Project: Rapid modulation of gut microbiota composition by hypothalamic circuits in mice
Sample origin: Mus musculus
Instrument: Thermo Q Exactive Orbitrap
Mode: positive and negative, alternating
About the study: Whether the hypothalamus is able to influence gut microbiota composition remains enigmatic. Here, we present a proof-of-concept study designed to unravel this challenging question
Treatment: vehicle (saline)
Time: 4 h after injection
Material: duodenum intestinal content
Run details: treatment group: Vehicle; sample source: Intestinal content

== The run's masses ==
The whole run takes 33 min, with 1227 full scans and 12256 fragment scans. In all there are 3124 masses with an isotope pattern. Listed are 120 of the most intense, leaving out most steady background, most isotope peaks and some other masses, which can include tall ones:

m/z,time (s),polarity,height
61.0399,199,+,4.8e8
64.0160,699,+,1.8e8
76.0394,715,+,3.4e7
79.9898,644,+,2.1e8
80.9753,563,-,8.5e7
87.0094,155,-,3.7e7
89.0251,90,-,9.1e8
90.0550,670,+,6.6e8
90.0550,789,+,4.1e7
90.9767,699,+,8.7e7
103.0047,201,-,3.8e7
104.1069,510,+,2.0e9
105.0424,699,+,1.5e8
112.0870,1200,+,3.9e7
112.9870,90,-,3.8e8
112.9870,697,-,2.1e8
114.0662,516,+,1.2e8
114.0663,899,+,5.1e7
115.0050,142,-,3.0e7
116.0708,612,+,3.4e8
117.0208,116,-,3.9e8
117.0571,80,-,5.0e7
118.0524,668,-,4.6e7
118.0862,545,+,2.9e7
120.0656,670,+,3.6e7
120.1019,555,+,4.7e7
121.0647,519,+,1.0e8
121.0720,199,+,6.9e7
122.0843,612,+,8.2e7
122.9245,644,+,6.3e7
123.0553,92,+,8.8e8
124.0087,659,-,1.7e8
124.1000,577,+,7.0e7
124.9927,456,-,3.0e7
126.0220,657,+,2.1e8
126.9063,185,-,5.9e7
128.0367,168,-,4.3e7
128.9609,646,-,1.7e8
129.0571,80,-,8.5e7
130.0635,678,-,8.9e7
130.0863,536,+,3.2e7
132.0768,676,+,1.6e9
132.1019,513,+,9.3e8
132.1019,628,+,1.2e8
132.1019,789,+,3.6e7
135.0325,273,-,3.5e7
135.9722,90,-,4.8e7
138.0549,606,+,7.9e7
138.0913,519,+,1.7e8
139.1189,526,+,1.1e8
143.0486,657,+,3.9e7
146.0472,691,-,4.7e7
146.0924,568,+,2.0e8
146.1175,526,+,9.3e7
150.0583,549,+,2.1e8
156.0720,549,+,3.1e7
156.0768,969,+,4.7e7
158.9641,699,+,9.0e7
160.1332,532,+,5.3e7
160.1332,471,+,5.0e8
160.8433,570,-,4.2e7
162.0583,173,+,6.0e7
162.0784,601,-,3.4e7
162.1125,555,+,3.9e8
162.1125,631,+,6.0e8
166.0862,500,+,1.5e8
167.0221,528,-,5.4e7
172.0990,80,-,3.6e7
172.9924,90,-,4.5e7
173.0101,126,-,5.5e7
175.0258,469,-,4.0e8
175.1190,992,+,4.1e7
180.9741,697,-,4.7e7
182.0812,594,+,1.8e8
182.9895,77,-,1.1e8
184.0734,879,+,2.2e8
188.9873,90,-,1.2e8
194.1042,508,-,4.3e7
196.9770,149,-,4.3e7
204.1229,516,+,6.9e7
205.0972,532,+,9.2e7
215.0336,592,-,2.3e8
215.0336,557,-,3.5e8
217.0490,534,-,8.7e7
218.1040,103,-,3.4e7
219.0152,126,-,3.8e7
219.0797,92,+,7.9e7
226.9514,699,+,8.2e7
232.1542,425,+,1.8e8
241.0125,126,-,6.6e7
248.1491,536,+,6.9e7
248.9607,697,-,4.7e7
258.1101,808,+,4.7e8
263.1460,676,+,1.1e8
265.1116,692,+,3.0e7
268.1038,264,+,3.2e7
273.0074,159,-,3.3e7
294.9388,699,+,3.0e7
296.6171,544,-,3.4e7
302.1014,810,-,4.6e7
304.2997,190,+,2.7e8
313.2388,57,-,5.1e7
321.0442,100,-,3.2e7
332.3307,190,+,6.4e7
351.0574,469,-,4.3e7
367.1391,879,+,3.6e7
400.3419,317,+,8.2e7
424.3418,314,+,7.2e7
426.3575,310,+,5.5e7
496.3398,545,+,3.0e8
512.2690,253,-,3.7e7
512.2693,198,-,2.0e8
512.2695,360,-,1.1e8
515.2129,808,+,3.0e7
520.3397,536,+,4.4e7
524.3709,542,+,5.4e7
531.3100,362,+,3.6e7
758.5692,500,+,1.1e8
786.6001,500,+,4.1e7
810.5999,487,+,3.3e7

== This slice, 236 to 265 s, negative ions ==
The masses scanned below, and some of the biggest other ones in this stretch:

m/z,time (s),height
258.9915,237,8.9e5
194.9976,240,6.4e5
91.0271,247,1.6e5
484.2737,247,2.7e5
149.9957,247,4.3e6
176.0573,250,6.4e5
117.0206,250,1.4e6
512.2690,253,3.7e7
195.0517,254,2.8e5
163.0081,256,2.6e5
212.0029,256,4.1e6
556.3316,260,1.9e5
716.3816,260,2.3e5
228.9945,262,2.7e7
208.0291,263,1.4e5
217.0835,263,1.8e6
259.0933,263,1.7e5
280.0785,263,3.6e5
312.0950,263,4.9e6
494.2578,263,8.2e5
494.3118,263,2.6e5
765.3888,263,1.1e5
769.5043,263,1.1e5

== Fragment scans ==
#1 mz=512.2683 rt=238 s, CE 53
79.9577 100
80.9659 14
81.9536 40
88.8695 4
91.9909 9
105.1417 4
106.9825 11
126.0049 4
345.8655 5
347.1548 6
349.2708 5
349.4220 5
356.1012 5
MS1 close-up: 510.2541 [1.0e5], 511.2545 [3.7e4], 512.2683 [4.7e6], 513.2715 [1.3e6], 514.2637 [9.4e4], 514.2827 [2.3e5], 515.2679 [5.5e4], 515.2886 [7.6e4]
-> C26H42NO7S-; most likely C26H43NO7S as [M-H]-. No structure assigned. Likely class: Steroids and steroid derivatives.
Fragment ions: 80.9659 HO3S-; 126.0049 CH4NO6-; 347.1548 C16H27O6S-
Candidates for C26H43NO7S [M-H]-, with the chance of each: 0.15 CC(C=CC(=O)NCCS(=O)(=O)O)C1CCC2C3C(O)C(O)C4CC(O)CCC4(C)C3CCC12C; 0.03 CC(CCC(=O)NCCS(=O)(=O)O)C1CCC2C3C(O)C=C4CC(O)CCC4(C)C3CC(O)C12C (in silico); 0.82 none of these

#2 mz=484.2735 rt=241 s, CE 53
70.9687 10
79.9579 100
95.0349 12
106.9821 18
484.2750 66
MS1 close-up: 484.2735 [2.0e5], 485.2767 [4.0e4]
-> Tentatively CC(CC(=O)NCCS(=O)(=O)O)C1CCC2C3C(O)CC4CC(O)CCC4(C)C3CCC12C or a related isomer (C25H43NO6S, [M-H]-). This scan alone may not settle the call.
Fragment ions: 95.0349 C2H7O4-; 484.2750 precursor
Candidates for C25H43NO6S [M-H]-, with the chance of each: 0.10 CC(CC(=O)NCCS(=O)(=O)O)C1CCC2C3C(O)CC4CC(O)CCC4(C)C3CCC12C; 0.04 CC12CCC(O)CC1CCC1C2CC(O)C2(C)C(CCCC(=O)NCCS(=O)(=O)O)CCC12; 0.86 none of these

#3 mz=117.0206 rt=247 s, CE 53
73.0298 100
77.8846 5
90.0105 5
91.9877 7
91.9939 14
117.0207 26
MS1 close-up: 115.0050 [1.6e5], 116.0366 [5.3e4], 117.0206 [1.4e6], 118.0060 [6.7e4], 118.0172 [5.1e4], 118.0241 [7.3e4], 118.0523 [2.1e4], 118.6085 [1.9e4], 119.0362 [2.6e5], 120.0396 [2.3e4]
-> Precursor loses CO2 to 73.0298. Low-mass fragments fit 73.0298 C3H5O2-. Formula: undetermined. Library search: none.

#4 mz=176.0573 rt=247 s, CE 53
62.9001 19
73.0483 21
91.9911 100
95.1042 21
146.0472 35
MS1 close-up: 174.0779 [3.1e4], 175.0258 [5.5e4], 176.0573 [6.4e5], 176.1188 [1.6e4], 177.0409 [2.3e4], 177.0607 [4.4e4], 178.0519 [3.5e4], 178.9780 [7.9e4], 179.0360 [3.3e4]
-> Precursor loses CH2O to 146.0472. Low-mass fragments fit 146.0472 C6H4N5-. Formula: undetermined. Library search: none.

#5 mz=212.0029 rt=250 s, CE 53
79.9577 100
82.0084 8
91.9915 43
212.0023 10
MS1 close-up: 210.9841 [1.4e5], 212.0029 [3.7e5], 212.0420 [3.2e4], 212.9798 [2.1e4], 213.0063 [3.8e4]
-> Reads as inorganic or metal-containing ion. This scan alone may not settle the call.

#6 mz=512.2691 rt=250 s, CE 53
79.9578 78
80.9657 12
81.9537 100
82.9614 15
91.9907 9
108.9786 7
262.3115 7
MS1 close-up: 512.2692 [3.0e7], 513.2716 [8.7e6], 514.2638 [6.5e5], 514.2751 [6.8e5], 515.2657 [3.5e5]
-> C26H42NO7S-; most likely C26H43NO7S as [M-H]-. No structure assigned. Some main peaks are unassigned, so the spectrum may be mixed.

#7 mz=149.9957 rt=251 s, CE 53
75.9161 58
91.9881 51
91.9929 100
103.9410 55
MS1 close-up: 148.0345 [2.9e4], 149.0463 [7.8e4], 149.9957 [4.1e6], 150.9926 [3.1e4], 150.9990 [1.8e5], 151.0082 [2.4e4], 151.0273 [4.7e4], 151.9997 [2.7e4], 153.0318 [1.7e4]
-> Reads as inorganic or metal-containing ion.

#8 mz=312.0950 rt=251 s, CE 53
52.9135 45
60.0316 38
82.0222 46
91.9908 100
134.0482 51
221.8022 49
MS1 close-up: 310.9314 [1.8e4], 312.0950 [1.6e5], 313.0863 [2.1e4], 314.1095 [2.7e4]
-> Tentatively Adenosine, Nc1ncnc2c1ncn2C1OC(CO)C(O)C1O or a related isomer (C10H13N5O4, [M+HCOO]-).

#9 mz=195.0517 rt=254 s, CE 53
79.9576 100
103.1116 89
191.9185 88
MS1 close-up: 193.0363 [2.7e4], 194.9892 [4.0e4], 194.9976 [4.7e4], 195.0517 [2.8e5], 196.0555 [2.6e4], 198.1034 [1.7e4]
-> Best ion formula, uncertain: C6H11O7-. This scan alone may not settle the call. Some main peaks are unassigned, so the spectrum may be mixed.

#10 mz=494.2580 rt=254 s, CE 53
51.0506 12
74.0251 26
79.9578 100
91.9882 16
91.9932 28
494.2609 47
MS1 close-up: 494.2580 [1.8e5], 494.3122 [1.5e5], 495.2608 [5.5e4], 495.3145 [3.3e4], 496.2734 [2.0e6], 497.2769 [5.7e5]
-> Best ion formula, uncertain: C26H40NO6S-. This ion alone may not settle the call.
Fragment ions: 74.0251 C2H4NO2-; 494.2609 precursor

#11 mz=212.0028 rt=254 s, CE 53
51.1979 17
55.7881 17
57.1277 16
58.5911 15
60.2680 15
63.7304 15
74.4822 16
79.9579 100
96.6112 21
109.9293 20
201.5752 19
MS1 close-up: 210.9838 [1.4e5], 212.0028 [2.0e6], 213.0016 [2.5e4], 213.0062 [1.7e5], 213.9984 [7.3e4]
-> Reads as inorganic or metal-containing ion. This scan alone may not settle the call.

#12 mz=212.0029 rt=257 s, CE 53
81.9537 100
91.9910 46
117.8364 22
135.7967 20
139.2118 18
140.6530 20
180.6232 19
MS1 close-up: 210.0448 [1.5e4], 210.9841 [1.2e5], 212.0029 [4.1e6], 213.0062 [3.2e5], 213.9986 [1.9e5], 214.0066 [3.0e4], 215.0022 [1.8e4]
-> Ion formula C8H6NO4S-; adduct and structure open. This scan alone may not settle the call. Some main peaks are unassigned, so the spectrum may be mixed.

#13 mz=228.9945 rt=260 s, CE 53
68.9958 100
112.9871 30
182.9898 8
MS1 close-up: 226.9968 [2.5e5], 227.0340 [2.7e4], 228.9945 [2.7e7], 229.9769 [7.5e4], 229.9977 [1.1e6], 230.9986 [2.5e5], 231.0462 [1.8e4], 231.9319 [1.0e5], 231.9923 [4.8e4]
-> Best ion formula, uncertain: C4H3F6O4-.
Fragment ions: 68.9958 CF3-; 182.9898 C3HF6O2- loss of CH2O2

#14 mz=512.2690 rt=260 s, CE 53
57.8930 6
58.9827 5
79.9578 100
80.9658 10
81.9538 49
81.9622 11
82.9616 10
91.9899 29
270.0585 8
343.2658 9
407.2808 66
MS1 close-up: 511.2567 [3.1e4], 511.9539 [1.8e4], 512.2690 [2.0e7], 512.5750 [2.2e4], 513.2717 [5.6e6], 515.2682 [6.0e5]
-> Best ion formula, uncertain: C26H42NO7S-. Likely class: Steroids and steroid derivatives.
Fragment ions: 80.9658 HO3S-; 407.2808 C24H39O5-
Candidates for C26H43NO7S [M-H]-, with the chance of each: 0.13 CC(CCC(=O)O)C1CCC2C3C(O)CC4CC(OC(=O)NS(C)=O)CCC4(C)C3CC(O)C12C (in silico); 0.87 none of these

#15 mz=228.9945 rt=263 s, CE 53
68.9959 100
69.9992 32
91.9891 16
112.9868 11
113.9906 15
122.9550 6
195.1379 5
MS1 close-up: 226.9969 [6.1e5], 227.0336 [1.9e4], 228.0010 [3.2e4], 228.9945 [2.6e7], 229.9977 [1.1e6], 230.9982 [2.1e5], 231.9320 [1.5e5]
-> Ion formula C4H3F6O4-; adduct and structure open. Likely class: Organooxygen compounds. This scan alone may not settle the call.
Fragment ions: 68.9959 CF3-

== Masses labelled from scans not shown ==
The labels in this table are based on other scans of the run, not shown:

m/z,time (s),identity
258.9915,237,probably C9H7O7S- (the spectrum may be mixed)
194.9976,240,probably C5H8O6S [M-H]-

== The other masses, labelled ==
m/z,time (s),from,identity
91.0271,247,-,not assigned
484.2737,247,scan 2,"tentatively CC(CC(=O)NCCS(=O)(=O)O)C1CCC2C3C(O)CC4CC(O)CCC4(C)C3CCC12C or an isomer, C25H43NO6S [M-H]-"
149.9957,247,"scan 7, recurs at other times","probably an inorganic or metal-containing ion (perhaps background, or a peak's tail)"
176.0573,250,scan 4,not assigned
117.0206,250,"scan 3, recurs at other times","not assigned (perhaps background, or a peak's tail)"
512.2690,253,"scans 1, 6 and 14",probably C26H43NO7S [M-H]-
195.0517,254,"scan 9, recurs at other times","tentatively C6H11O7- (the spectrum may be mixed) (perhaps background, or a peak's tail)"
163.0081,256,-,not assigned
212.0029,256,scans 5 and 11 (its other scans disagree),probably an inorganic or metal-containing ion
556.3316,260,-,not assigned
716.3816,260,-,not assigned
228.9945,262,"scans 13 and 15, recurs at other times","tentatively C4H3F6O4- (perhaps background, or a peak's tail)"
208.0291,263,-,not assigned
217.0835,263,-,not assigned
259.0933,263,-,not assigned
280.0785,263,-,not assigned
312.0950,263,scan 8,"tentatively Adenosine or an isomer, C10H13N5O4 [M+HCOO]-"
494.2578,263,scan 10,tentatively C26H40NO6S-
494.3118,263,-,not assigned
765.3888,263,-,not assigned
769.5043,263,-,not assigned